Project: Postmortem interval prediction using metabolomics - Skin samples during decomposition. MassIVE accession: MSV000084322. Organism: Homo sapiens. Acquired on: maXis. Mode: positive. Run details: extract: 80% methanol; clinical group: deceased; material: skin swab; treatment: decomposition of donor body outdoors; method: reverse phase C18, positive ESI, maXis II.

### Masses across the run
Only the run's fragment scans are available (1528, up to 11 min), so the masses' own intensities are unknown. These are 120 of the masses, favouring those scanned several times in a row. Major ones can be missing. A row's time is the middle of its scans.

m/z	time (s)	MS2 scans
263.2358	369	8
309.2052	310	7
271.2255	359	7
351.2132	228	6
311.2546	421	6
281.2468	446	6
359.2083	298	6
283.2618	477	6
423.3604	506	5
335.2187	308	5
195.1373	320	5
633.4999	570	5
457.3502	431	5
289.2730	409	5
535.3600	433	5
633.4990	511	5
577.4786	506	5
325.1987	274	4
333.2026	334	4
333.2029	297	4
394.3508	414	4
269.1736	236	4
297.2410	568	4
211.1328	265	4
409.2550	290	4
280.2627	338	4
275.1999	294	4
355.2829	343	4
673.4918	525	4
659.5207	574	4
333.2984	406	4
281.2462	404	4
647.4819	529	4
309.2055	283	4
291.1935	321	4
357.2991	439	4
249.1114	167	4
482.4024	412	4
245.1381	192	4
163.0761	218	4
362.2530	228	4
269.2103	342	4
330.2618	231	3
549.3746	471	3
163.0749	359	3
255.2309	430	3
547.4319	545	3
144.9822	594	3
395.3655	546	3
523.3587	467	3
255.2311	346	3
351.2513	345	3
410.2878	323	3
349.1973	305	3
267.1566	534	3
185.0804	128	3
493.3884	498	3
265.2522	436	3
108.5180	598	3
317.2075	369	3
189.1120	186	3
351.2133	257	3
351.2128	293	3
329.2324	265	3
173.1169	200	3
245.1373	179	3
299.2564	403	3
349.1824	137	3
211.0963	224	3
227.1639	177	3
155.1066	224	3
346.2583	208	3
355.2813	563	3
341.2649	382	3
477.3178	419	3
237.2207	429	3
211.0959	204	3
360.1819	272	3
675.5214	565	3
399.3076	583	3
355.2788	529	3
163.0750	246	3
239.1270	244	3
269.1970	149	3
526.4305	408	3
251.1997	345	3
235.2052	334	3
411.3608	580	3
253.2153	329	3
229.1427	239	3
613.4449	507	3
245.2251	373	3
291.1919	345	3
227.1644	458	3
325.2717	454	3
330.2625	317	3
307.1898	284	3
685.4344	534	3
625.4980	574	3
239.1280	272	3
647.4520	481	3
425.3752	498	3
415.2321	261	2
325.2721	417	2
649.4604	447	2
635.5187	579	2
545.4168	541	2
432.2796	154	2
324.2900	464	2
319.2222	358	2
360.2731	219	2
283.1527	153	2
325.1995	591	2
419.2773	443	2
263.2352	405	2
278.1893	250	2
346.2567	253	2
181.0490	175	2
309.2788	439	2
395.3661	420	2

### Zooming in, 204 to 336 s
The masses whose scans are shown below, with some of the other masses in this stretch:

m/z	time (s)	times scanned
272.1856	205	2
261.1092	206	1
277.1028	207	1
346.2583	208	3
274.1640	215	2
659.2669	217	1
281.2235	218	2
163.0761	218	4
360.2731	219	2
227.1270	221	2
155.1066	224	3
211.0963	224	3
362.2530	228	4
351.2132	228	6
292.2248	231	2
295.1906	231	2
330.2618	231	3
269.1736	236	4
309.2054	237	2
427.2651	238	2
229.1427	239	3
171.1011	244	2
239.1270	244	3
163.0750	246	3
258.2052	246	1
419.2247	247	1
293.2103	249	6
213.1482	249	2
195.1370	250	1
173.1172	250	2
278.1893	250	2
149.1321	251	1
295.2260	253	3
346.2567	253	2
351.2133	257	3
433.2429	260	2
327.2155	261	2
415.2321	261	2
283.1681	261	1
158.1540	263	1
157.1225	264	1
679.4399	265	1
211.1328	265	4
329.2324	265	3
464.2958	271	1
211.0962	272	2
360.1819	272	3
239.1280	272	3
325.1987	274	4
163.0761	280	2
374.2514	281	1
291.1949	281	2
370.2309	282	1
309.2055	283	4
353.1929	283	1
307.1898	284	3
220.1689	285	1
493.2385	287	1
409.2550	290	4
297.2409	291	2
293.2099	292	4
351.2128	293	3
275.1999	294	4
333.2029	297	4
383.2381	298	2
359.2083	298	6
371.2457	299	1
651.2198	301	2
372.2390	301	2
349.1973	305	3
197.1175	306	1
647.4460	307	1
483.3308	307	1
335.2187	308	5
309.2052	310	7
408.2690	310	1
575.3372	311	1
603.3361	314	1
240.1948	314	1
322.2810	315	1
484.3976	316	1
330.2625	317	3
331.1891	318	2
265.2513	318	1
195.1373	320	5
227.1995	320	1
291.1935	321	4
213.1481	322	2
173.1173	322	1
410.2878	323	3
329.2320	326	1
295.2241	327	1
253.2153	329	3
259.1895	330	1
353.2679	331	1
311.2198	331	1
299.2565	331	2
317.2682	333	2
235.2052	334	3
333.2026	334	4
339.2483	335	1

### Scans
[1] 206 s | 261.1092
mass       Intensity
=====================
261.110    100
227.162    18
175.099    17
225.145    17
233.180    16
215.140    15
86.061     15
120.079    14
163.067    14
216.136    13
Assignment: Ion formula probably C13H18NaO4+. Another ion of the same compound would help confirm this.

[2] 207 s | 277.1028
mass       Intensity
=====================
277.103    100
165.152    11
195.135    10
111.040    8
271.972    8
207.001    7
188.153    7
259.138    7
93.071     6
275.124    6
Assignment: Composition C13H18NaO5+; not identified further. Another ion of the same compound would help confirm this.

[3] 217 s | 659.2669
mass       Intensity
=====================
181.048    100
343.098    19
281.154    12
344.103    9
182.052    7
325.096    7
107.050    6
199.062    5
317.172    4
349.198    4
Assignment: Composition C34H43O13+; not identified further.
Peak assignments:
107.050: C7H7O+
181.048: C9H9O4+
199.062: C9H11O5+
281.154: C19H21O2+
343.098: C22H15O4+

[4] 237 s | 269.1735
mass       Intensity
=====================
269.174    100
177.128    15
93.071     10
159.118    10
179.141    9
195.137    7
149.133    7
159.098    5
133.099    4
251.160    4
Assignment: Composition C15H25O4+; not identified further.
Peak assignments:
93.071: C7H9+
149.133: C11H17+
159.118: C12H15+
177.128: C12H17O+ (C3H8O3 lost)
195.137: C12H19O2+ (C3H6O2 lost)
269.174: C15H25O4+ (precursor)

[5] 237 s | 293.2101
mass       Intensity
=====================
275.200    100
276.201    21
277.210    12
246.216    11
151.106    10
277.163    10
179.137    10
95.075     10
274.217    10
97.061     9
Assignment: Composition C18H29O3+; not identified further.
Peak assignments:
275.200: C18H27O2+ (H2O lost)

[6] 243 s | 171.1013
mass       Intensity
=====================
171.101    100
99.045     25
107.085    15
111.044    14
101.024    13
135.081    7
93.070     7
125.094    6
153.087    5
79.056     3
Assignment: Composition C9H15O3+; not identified further.
Peak assignments:
93.070: C7H9+ (C2H6O3 lost)
99.045: C5H7O2+ (C4H8O lost)
101.024: C4H5O3+ (C5H10 lost)
107.085: C8H11+ (CH2O2 + H2O lost)
111.044: C6H7O2+ (C3H8O lost)
135.081: C9H11O+ (2 H2O lost)
171.101: C9H15O3+ (precursor)

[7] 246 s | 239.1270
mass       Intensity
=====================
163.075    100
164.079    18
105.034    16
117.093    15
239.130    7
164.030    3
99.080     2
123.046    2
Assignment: C13H19O4+; most likely C13H18O4 as [M+H]+. No structure assigned.
Peak assignments:
105.034: C7H5O+
117.093: C6H13O2+
163.075: C10H11O2+ (C3H8O2 lost)
239.130: C13H19O4+ (precursor)

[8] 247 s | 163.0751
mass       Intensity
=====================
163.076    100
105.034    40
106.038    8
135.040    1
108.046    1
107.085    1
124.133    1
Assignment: Composition C10H11O2+; not identified further. May be an in-source fragment.
Peak assignments:
105.034: C7H5O+ (C3H6O lost)
163.076: C10H11O2+ (precursor)

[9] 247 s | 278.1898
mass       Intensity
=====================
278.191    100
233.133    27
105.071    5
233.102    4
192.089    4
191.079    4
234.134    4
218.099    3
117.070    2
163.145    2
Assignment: Composition C20H24N+; not identified further.
Peak assignments:
105.071: C8H9+
117.070: C9H9+
233.133: C18H17+ (C2H7N lost)
278.191: C20H24N+ (precursor)

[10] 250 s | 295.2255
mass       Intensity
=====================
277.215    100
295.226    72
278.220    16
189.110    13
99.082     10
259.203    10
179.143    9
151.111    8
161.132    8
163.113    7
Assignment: Composition C18H31O3+; not identified further.
Peak assignments:
99.082: C6H11O+
151.111: C10H15O+
161.132: C12H17+
163.113: C11H15O+
179.143: C12H19O+
259.203: C18H27O+ (2 H2O lost)
277.215: C18H29O2+ (H2O lost)
295.226: C18H31O3+ (precursor)

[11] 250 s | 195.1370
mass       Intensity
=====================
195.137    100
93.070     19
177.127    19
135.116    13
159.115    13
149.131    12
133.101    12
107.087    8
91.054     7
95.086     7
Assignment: Composition C12H19O2+; not identified further.
Peak assignments:
91.054: C7H7+
93.070: C7H9+
95.086: C7H11+
107.087: C8H11+ (C4H8O2 lost)
133.101: C10H13+ (C2H6O2 lost)
135.116: C10H15+ (C2H4O2 lost)
149.131: C11H17+ (CH2O2 lost)
159.115: C12H15+ (2 H2O lost)
177.127: C12H17O+ (H2O lost)
195.137: C12H19O2+ (precursor)

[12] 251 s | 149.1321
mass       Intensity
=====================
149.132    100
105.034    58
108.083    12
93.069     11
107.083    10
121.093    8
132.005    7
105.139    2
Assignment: Ion formula probably C11H17+. May be an in-source fragment.

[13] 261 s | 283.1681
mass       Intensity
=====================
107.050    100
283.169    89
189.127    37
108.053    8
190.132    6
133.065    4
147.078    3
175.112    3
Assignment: Composition C19H23O2+; not identified further.
Chance of each structure for C19H24O3 [M+H-H2O]+:
Centrolobol, Oc1ccc(CCCCC(O)CCc2ccc(O)cc2)cc1, p=0.10
not listed, p=0.90
Peak assignments:
107.050: C7H7O+
189.127: C13H17O+ (C6H6O lost)
283.169: C19H23O2+ (precursor)

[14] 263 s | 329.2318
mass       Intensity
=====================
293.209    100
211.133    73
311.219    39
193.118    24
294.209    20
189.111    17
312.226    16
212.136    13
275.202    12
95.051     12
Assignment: C18H33O5+; most likely C18H32O5 as [M+H]+. No structure assigned.
Peak assignments:
95.051: C6H7O+
189.111: C9H17O4+
211.133: C12H19O3+
275.202: C18H27O2+ (3 H2O lost)
293.209: C18H29O3+ (2 H2O lost)
311.219: C18H31O4+ (H2O lost)

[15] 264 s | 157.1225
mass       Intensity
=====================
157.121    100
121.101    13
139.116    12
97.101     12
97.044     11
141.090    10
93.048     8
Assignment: C9H17O2+; most likely C9H16O2 as [M+H]+. No structure assigned.
Chance of each structure for C9H16O2 [M+H]+:
Delta-nonalactone, CCCCC1CCCC(=O)O1, p=0.44
-Nonanolactone, CCCCCC1CCC(=O)O1, p=0.09
[(E)-4-methylhex-4-en-2-yl] acetate, CC=C(C)CC(C)OC(C)=O, p=0.04
not listed, p=0.43
Peak assignments:
97.101: C7H13+ (C2H4O2 lost)
121.101: C9H13+ (2 H2O lost)
141.090: C8H13O2+ (CH4 lost)
157.121: C9H17O2+ (precursor)

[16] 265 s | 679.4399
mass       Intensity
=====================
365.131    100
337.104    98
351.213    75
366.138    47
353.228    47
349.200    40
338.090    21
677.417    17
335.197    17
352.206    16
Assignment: Elutes with scan 14, and together they fit one molecule, C18H32O5, as [M+H]+ there and [2M+Na]+ here. So this ion is probably C36H64NaO10+.

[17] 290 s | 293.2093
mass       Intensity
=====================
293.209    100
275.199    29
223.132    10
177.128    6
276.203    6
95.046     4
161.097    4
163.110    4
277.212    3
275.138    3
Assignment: Composition C18H29O3+; not identified further.
Peak assignments:
161.097: C11H13O+
177.128: C12H17O+
223.132: C13H19O3+ (C5H10 lost)
275.199: C18H27O2+ (H2O lost)
293.209: C18H29O3+ (precursor)

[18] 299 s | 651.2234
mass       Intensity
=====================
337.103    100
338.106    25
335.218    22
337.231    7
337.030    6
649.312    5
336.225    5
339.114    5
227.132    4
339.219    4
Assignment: Composition C36H36NaO10+; not identified further.

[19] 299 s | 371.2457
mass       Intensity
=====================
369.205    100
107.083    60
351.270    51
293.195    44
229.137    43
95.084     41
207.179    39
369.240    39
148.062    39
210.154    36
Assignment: Unassigned.

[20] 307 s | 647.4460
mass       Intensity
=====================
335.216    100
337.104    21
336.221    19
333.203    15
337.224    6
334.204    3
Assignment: Composition C36H64NaO8+; not identified further.
Peak assignments:
335.216: C18H32NaO4+

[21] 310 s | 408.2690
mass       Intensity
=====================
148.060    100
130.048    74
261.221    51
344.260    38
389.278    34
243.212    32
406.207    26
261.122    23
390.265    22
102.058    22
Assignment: Ion formula probably C23H38NO5+. This scan alone may not settle the call.

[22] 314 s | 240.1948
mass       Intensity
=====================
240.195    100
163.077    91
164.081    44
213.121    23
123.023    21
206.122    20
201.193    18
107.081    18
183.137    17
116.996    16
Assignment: Ion formula probably C14H26NO2+. Another ion of the same compound would help confirm this. Some main peaks are unassigned, so the spectrum may be mixed.

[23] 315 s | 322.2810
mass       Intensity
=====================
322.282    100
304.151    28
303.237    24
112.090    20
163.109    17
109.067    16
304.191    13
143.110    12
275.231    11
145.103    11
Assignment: Ion formula probably C19H36N3O+. This scan alone may not settle the call.

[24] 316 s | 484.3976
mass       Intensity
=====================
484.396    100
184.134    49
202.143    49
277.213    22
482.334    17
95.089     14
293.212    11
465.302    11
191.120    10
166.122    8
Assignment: Ion formula probably C28H54NO5+.

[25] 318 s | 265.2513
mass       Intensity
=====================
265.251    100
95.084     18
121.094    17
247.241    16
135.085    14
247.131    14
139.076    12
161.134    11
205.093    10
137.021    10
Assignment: Ion formula probably C18H33O+.

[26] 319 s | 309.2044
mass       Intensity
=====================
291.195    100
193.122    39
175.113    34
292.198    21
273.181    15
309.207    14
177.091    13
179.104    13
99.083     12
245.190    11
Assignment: C18H29O4+; most likely C18H28O4 as [M+H]+. No structure assigned. This scan alone may not settle the call.
Peak assignments:
175.113: C12H15O+
177.091: C11H13O2+
193.122: C12H17O2+
245.190: C17H25O+ (CH2O2 + H2O lost)
291.195: C18H27O3+ (H2O lost)
309.207: C18H29O4+ (precursor)

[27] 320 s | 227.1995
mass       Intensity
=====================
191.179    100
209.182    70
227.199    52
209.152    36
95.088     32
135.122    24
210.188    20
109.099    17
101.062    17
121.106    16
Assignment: Composition C14H27O2+; not identified further. Some main peaks are unassigned, so the spectrum may be mixed.

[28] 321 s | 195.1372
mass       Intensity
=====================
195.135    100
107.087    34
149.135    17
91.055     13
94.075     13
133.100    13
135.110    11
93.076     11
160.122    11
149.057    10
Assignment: Unknown.

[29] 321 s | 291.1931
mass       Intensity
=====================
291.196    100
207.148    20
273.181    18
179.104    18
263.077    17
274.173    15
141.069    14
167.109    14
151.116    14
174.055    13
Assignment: Ion formula probably C18H27O3+. This scan alone may not settle the call.

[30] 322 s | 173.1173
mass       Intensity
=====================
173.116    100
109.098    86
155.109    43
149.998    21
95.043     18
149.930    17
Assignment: Ion formula probably C9H17O3+.

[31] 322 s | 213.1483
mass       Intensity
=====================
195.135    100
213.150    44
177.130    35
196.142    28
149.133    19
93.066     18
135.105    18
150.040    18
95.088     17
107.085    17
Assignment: C12H21O3+; most likely C12H20O3 as [M+H]+. No structure assigned.

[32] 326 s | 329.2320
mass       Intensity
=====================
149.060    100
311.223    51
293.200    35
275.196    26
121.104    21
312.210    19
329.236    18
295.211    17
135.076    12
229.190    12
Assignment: Ion formula probably C18H33O5+. This scan alone may not settle the call.
Peak assignments:
149.060: C9H9O2+
311.223: C18H31O4+ (H2O lost)
329.236: C18H33O5+ (precursor)

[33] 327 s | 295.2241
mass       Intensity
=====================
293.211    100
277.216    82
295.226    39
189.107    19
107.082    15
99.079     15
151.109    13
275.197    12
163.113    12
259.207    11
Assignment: Ion formula probably C18H31O3+.

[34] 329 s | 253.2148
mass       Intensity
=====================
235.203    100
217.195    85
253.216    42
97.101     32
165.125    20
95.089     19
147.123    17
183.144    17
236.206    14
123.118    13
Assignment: Composition C16H29O2+; not identified further. This scan alone may not settle the call.
Peak assignments:
97.101: C7H13+
123.118: C9H15+
217.195: C16H25+ (2 H2O lost)
235.203: C16H27O+ (H2O lost)
253.216: C16H29O2+ (precursor)

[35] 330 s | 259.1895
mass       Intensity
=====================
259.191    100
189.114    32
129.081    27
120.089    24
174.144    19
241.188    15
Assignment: Ion formula probably C14H27O4+. This scan alone may not settle the call.

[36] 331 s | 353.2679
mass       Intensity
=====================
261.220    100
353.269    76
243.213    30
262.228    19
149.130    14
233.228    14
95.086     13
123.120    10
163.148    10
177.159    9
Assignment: C21H37O4+; most likely C21H36O4 as [M+H]+. No structure assigned. Class: Fatty Acyls.
Peak assignments:
95.086: C7H11+
163.148: C12H19+
233.228: C17H29+
243.213: C18H27+
261.220: C18H29O+ (C3H8O3 lost)
353.269: C21H37O4+ (precursor)

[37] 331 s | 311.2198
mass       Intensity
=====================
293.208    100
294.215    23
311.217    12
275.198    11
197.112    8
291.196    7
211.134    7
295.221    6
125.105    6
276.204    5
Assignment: C18H31O4+; most likely C18H30O4 as [M+H]+. No structure assigned.

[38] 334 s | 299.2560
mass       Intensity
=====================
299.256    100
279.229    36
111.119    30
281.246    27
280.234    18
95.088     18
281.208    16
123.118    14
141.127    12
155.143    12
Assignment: Ion formula probably C18H35O3+.

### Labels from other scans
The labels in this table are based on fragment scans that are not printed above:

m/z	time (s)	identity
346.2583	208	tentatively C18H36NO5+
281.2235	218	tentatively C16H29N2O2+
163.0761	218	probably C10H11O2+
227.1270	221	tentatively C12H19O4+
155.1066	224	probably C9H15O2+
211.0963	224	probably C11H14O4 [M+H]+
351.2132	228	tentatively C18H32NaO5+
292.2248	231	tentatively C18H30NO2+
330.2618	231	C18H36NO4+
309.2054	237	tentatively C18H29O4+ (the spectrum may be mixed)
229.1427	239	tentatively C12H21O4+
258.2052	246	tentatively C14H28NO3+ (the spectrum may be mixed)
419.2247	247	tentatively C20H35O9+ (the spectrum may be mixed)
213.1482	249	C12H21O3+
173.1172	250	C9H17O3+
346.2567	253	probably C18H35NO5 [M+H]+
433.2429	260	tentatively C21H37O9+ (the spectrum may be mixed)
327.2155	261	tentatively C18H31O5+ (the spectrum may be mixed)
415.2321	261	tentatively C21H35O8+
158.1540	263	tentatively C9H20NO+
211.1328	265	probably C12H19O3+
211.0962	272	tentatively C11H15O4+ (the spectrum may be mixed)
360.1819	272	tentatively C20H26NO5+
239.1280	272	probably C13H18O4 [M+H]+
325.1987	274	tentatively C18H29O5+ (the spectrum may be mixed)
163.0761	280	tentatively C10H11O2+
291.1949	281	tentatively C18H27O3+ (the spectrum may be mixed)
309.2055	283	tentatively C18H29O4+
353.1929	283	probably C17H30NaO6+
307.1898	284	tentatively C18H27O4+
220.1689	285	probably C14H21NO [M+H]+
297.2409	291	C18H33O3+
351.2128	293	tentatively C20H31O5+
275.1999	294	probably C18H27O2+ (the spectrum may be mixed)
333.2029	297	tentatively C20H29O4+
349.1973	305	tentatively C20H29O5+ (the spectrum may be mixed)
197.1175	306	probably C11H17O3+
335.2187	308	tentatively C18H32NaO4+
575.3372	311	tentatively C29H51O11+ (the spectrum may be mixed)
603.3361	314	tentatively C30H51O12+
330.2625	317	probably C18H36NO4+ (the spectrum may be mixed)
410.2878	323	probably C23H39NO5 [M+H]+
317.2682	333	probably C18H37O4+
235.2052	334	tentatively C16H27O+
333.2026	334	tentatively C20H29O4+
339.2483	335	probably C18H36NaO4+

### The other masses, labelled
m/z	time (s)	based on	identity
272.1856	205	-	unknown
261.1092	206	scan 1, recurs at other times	tentatively C13H18NaO4+ (perhaps background, or a peak's tail)
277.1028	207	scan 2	probably C13H18NaO5+
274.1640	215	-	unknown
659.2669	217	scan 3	C34H43O13+
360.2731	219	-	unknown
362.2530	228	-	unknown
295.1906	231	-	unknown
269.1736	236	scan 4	C15H25O4+
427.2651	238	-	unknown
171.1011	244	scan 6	C9H15O3+
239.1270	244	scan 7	probably C13H18O4 [M+H]+
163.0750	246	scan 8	C10H11O2+
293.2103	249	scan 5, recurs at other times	C18H29O3+ (perhaps background, or a peak's tail)
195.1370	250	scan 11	C12H19O2+
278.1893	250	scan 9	C20H24N+
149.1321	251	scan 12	tentatively C11H17+
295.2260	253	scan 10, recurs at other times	C18H31O3+ (perhaps background, or a peak's tail)
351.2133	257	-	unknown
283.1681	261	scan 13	C19H23O2+
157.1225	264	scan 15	probably C9H16O2 [M+H]+
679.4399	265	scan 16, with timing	probably [2M+Na]+ of the molecule that gives 329.2324 (C18H32O5)
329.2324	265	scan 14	probably C18H32O5 [M+H]+
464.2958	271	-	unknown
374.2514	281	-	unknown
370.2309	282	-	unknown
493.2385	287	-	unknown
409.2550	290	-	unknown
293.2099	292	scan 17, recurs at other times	C18H29O3+ (perhaps background, or a peak's tail)
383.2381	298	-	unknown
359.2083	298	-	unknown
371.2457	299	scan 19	unknown
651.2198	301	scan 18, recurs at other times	C36H36NaO10+ (perhaps background, or a peak's tail)
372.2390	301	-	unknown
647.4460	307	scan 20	C36H64NaO8+
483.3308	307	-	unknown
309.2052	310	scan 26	probably C18H28O4 [M+H]+
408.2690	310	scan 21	tentatively C23H38NO5+
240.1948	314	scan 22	tentatively C14H26NO2+ (the spectrum may be mixed)
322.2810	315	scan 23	tentatively C19H36N3O+
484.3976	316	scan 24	tentatively C28H54NO5+
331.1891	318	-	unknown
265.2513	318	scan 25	tentatively C18H33O+
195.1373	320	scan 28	unknown
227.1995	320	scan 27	probably C14H27O2+ (the spectrum may be mixed)
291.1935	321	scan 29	tentatively C18H27O3+
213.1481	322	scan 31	probably C12H20O3 [M+H]+
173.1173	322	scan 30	tentatively C9H17O3+
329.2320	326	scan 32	tentatively C18H33O5+
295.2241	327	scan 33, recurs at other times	tentatively C18H31O3+ (perhaps background, or a peak's tail)
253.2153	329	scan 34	probably C16H29O2+
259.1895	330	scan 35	tentatively C14H27O4+
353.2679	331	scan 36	probably C21H36O4 [M+H]+
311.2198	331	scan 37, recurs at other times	probably C18H30O4 [M+H]+ (perhaps background, or a peak's tail)
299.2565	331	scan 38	tentatively C18H35O3+

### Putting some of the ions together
- At 265 s, 2 masses probably come from one molecule, C18H32O5: 329.2324 [M+H]+ and 679.4399 [2M+Na]+.